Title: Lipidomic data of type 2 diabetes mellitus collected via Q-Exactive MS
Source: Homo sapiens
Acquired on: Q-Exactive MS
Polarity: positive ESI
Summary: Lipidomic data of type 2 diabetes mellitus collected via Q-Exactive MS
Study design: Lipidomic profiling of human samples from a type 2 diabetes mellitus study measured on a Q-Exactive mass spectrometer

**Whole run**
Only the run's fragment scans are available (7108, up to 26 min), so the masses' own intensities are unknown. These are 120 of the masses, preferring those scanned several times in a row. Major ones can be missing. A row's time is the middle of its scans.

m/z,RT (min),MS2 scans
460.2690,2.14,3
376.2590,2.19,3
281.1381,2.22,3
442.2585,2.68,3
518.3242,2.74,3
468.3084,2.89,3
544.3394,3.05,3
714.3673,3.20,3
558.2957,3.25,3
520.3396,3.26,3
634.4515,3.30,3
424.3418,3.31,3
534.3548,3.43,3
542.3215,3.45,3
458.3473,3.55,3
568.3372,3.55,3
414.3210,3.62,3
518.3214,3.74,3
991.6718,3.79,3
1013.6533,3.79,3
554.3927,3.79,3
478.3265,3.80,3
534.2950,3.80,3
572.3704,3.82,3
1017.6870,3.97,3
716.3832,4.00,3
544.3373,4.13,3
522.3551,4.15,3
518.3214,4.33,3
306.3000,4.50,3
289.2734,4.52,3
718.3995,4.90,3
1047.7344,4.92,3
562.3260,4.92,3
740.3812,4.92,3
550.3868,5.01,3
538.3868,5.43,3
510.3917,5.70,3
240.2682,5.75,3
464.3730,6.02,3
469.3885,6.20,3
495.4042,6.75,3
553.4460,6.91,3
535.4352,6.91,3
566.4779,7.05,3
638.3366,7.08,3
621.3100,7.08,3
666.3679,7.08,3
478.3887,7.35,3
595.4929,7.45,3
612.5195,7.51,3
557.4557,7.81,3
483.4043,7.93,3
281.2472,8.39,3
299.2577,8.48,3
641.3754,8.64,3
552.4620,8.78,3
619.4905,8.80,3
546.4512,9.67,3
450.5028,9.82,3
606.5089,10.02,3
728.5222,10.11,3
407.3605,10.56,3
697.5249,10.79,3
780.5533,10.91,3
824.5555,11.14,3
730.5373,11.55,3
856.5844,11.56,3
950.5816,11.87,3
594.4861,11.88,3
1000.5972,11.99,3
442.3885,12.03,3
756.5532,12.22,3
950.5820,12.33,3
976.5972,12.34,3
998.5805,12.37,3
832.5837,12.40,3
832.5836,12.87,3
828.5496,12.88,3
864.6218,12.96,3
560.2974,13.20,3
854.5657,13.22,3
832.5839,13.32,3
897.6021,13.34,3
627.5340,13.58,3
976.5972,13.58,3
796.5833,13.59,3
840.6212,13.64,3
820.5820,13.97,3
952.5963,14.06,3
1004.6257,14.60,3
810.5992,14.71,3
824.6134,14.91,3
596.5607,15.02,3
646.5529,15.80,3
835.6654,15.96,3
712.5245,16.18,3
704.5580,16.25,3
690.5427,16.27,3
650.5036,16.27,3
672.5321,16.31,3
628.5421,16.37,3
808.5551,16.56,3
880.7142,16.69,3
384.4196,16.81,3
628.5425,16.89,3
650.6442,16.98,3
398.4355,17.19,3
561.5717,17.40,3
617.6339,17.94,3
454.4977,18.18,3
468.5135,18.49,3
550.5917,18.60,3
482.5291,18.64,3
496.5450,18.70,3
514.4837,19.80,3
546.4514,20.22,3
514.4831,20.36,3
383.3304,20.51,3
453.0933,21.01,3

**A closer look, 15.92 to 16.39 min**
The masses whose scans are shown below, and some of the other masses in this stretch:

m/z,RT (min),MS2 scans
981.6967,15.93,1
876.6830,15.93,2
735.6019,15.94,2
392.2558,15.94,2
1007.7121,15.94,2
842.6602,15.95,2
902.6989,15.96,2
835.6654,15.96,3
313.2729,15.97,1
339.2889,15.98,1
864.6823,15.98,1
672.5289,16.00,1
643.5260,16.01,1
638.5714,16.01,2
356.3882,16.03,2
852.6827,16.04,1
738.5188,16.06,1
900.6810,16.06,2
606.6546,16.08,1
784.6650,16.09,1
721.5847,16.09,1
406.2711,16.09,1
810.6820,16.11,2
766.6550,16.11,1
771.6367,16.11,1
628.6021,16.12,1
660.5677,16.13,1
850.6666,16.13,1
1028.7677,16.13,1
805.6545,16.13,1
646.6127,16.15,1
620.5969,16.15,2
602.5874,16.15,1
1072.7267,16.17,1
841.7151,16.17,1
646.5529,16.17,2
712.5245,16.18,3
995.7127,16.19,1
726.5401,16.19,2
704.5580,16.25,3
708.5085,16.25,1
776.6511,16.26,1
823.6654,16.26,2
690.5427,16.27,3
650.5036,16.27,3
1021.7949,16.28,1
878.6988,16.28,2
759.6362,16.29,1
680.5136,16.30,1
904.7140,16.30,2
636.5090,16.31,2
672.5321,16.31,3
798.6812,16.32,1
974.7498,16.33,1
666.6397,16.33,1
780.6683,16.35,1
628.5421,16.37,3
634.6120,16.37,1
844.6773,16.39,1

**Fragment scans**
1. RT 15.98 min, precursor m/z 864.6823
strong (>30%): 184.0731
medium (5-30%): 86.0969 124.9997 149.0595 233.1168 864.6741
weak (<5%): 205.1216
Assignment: The ion is best explained as C51H95NO7P+.
Fragment ions: m/z 184.0731 C5H15NO4P+; m/z 149.0595 C9H9O2+; m/z 124.9997 C2H6O4P+; m/z 86.0969 C5H12N+

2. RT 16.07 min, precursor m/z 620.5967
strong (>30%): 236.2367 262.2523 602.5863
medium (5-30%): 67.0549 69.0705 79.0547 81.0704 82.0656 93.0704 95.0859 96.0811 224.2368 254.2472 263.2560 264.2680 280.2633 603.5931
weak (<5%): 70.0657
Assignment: Ion formula C40H78NO3+; adduct and structure open.

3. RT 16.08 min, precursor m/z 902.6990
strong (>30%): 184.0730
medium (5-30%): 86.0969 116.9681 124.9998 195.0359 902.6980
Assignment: Ion C54H97NO7P+, likely [M+H]+ of C54H96NO7P; structure open. Confidence 0.85.
Fragment ions: m/z 902.6980 precursor; m/z 184.0730 C5H15NO4P+; m/z 124.9998 C2H6O4P+; m/z 86.0969 C5H12N+

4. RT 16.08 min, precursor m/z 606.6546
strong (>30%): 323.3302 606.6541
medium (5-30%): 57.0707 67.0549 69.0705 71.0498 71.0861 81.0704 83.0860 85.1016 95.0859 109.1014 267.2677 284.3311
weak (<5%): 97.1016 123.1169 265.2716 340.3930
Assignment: Low-mass fragments fit 123.1169 C9H15+, 109.1014 C8H13+, 97.1016 C7H13+, 95.0859 C7H11+, 85.1016 C6H13+, 83.0860 C6H11+, 81.0704 C6H9+, 71.0861 C5H11+, 71.0498 C4H7O+, 69.0705 C5H9+.

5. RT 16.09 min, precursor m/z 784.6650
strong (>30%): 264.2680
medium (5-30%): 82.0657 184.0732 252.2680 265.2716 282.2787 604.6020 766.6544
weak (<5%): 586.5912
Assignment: Lipid: HexCer 18:1;O2/22:0 (C46H89NO8, [M+H]+).
Fragment ions: m/z 82.0657 C5H8N+

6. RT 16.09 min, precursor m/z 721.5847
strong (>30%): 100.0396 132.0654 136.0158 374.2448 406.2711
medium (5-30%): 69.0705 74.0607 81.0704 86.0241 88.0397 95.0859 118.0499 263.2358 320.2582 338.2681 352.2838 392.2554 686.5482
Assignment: Low-mass fragments fit 132.0654 C5H10NO3+, 118.0499 C4H8NO3+, 100.0396 C4H6NO2+, 95.0859 C7H11+, 88.0397 C3H6NO2+, 86.0241 C3H4NO2+, 81.0704 C6H9+, 74.0607 C3H8NO+, 69.0705 C5H9+.

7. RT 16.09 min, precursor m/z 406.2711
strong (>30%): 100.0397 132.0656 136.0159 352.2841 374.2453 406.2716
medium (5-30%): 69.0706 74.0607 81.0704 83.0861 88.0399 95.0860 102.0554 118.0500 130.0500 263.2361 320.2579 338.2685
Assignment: Losses from the precursor: CH4O to 374.2453. Low-mass fragments fit 132.0656 C5H10NO3+, 130.0500 C5H8NO3+, 118.0500 C4H8NO3+, 102.0554 C4H8NO2+, 100.0397 C4H6NO2+, 95.0860 C7H11+, 88.0399 C3H6NO2+, 83.0861 C6H11+, 81.0704 C6H9+, 74.0607 C3H8NO+. Tentative formulas, best first: C20H41NO5P+ 0.20.

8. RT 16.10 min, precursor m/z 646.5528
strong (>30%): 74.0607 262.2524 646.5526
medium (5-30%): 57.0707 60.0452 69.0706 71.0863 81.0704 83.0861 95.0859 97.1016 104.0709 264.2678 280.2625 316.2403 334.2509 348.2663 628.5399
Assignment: Low-mass fragments fit 104.0709 C4H10NO2+, 97.1016 C7H13+, 95.0859 C7H11+, 83.0861 C6H11+, 81.0704 C6H9+, 74.0607 C3H8NO+.

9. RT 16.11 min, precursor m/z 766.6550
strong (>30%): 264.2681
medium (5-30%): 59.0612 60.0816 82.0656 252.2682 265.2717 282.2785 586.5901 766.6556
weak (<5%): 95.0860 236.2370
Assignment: Tentative composition C46H88NO7+.

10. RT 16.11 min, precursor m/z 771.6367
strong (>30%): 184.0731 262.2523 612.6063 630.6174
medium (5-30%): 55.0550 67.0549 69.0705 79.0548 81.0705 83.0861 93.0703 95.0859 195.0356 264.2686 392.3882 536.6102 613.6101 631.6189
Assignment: Ion formula C44H88N2O6P+; adduct and structure open.

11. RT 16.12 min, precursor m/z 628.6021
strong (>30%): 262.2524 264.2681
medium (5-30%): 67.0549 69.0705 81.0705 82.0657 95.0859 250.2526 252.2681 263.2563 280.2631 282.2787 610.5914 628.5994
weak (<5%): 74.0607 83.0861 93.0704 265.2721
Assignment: [M+H-H2O]+ of Cer 42:3;O2, C42H79NO3 (rule-based lipid annotation).
Fragment ions: m/z 628.5994 precursor; m/z 250.2526 C17H32N+; m/z 95.0859 C7H11+; m/z 93.0704 C7H9+; m/z 83.0861 C6H11+; m/z 82.0657 C5H8N+; m/z 81.0705 C6H9+; m/z 74.0607 C3H8NO+; m/z 69.0705 C5H9+; m/z 67.0549 C5H7+

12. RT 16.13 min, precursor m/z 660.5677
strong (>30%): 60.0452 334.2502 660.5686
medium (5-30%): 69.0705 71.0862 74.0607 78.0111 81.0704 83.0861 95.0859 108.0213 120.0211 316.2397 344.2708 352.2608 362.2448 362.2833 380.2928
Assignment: Low-mass fragments fit 95.0859 C7H11+, 83.0861 C6H11+, 81.0704 C6H9+, 74.0607 C3H8NO+, 69.0705 C5H9+.

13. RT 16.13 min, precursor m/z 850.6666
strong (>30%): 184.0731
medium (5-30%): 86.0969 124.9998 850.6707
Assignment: Probably PC O-42:5, C50H92NO7P, as [M+H]+. Confidence 0.90.
Fragment ions: m/z 850.6707 precursor; m/z 184.0731 C5H15NO4P+; m/z 124.9998 C2H6O4P+; m/z 86.0969 C5H12N+

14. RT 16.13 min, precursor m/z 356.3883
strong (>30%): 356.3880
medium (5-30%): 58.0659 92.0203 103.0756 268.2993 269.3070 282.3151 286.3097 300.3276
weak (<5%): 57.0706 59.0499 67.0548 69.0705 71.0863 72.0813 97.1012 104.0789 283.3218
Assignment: Tentative composition C23H50NO+.

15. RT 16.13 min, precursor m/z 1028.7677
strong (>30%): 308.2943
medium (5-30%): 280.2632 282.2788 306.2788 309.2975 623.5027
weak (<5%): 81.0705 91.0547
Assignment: Tentative composition C61H107NO9P+.

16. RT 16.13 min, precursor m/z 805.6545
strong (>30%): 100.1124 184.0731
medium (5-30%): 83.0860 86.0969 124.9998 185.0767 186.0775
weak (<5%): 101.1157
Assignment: Tentative composition C46H91N2NaO5P+. Another ion of the same compound would help confirm this. Confidence 0.71.
Fragment ions: m/z 100.1124 C6H14N+; m/z 86.0969 C5H12N+; m/z 83.0860 C6H11+

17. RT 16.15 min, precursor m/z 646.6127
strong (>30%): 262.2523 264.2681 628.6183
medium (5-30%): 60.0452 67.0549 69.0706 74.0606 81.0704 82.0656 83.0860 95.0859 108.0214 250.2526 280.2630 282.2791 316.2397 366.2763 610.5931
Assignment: Appears at about the same time as scan 11, and the two masses fit one molecule, C42H79NO3, as [M+H-H2O]+ there and [M+H]+ here. Lipid: Cer 42:3;O2 (C42H79NO3, [M+H]+).
Fragment ions: m/z 610.5931 C42H76NO+ (loss of 2 H2O); m/z 282.2791 C18H36NO+; m/z 250.2526 C17H32N+; m/z 95.0859 C7H11+; m/z 83.0860 C6H11+; m/z 82.0656 C5H8N+; m/z 81.0704 C6H9+; m/z 74.0606 C3H8NO+; m/z 69.0706 C5H9+; m/z 67.0549 C5H7+; m/z 60.0452 C2H6NO+

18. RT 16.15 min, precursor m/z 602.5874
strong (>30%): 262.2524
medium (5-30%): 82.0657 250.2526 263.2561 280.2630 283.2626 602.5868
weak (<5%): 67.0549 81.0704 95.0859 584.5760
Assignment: Ion formula C40H76NO2+; adduct and structure open.

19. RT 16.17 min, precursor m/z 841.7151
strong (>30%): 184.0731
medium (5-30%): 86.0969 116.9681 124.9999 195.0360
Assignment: Lipid: SM 44:2;O2 (C49H97N2O6P, [M+H]+). Only the total of carbons and double bonds is known.
Fragment ions: m/z 184.0731 C5H15NO4P+; m/z 124.9999 C2H6O4P+; m/z 86.0969 C5H12N+

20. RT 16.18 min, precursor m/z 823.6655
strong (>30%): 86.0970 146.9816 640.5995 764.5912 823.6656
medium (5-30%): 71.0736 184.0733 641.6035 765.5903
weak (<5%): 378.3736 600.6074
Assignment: Ion formula C46H93N2NaO6P+; adduct and structure open.

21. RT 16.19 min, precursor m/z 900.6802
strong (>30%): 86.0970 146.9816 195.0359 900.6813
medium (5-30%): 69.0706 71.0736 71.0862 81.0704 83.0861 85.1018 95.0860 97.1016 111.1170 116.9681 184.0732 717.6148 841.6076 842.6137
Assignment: Lipid PC O-44:5 (C52H96NO7P, [M+Na]+); chains and positions are not fixed. Another ion of the same compound would help confirm this. Confidence 0.91.
Fragment ions: m/z 900.6813 precursor; m/z 146.9816 C2H5NaO4P+; m/z 111.1170 C8H15+; m/z 97.1016 C7H13+; m/z 95.0860 C7H11+; m/z 86.0970 C5H12N+; m/z 85.1018 C6H13+; m/z 83.0861 C6H11+; m/z 81.0704 C6H9+; m/z 71.0862 C5H11+; m/z 69.0706 C5H9+

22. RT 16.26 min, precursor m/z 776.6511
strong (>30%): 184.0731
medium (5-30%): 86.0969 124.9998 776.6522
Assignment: Lipid: PC O-36:0 (C44H90NO7P, [M+H]+).
Fragment ions: m/z 776.6522 precursor; m/z 184.0731 C5H15NO4P+; m/z 124.9998 C2H6O4P+; m/z 86.0969 C5H12N+

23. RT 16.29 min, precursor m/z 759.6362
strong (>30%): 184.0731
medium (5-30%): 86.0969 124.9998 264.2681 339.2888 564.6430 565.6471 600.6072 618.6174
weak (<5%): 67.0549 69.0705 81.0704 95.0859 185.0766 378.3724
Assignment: Ion formula C43H88N2O6P+; adduct and structure open. Confidence 0.99.
Fragment ions: m/z 184.0731 C5H15NO4P+; m/z 124.9998 C2H6O4P+; m/z 95.0859 C7H11+; m/z 86.0969 C5H12N+; m/z 81.0704 C6H9+; m/z 69.0705 C5H9+; m/z 67.0549 C5H7+

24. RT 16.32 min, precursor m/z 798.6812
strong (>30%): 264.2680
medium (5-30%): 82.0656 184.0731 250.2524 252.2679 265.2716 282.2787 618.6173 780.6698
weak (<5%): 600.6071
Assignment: Level 3: HexCer 18:1;O2/23:0 | C47H91NO8 | [M+H]+.
Fragment ions: m/z 82.0656 C5H8N+

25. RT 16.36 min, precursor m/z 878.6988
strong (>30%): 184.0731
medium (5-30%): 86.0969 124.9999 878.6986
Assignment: Lipid: PC O-44:5 (C52H96NO7P, [M+H]+).
Fragment ions: m/z 878.6986 precursor; m/z 184.0731 C5H15NO4P+; m/z 124.9999 C2H6O4P+; m/z 86.0969 C5H12N+

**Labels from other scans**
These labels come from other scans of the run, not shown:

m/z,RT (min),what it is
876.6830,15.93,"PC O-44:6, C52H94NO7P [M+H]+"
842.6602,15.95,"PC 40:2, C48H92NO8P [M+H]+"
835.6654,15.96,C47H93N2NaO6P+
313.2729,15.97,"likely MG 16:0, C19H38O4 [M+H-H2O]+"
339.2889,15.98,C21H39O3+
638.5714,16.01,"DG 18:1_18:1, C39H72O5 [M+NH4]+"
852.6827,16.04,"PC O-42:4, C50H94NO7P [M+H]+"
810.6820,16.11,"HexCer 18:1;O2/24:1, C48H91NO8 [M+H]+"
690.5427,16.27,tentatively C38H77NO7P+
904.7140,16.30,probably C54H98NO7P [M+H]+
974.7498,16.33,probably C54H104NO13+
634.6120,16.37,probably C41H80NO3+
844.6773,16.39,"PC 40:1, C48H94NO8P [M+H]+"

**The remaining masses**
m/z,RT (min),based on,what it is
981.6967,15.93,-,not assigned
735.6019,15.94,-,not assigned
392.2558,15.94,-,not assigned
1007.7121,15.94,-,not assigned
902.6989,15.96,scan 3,probably C54H96NO7P [M+H]+
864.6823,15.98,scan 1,C51H95NO7P+
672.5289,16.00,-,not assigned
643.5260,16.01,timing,probably [M+Na]+ of the molecule that gives 638.5714 (DG 18:1_18:1)
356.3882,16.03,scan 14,tentatively C23H50NO+
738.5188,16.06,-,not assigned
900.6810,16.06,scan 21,"likely PC O-44:5, C52H96NO7P [M+Na]+"
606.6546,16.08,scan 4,not assigned
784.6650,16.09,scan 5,"HexCer 18:1;O2/22:0, C46H89NO8 [M+H]+"
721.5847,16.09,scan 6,not assigned
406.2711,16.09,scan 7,not assigned
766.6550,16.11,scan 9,tentatively C46H88NO7+
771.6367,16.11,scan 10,probably C44H88N2O6P+
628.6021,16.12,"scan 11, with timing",probably [M+H-H2O]+ of the molecule that gives 646.6127 (Cer 42:3;O2)
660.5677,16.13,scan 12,not assigned
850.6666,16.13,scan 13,"likely PC O-42:5, C50H92NO7P [M+H]+"
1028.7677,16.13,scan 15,tentatively C61H107NO9P+
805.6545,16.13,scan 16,tentatively C46H91N2NaO5P+
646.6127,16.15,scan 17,"Cer 42:3;O2, C42H79NO3 [M+H]+"
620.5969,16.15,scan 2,probably C40H78NO3+
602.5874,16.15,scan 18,probably C40H76NO2+
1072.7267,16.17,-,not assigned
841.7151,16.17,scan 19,"SM 44:2;O2, C49H97N2O6P [M+H]+"
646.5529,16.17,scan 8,not assigned
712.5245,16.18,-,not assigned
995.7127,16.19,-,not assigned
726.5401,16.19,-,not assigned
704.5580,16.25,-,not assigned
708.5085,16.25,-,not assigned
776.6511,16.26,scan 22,"PC O-36:0, C44H90NO7P [M+H]+"
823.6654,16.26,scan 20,probably C46H93N2NaO6P+
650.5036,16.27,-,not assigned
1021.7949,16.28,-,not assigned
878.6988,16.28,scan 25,"PC O-44:5, C52H96NO7P [M+H]+"
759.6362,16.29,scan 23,C43H88N2O6P+
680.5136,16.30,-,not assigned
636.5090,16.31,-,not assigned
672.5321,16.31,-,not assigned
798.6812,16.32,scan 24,"HexCer 18:1;O2/23:0, C47H91NO8 [M+H]+"
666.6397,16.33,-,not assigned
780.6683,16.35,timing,probably [M+H-H2O]+ of the molecule that gives 798.6812 (HexCer 18:1;O2/23:0)
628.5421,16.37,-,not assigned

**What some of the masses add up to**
- At 16.01 min, 2 masses probably come from one molecule, DG 18:1_18:1 (C39H72O5): 638.5714 [M+NH4]+ and 643.5260 [M+Na]+.
- At 16.15 min, 2 masses probably come from one molecule, Cer 42:3;O2 (C42H79NO3): 646.6127 [M+H]+ and 628.6021 [M+H-H2O]+.
- At 16.32 min, 2 masses probably come from one molecule, HexCer 18:1;O2/23:0 (C47H91NO8): 798.6812 [M+H]+ and 780.6683 [M+H-H2O]+.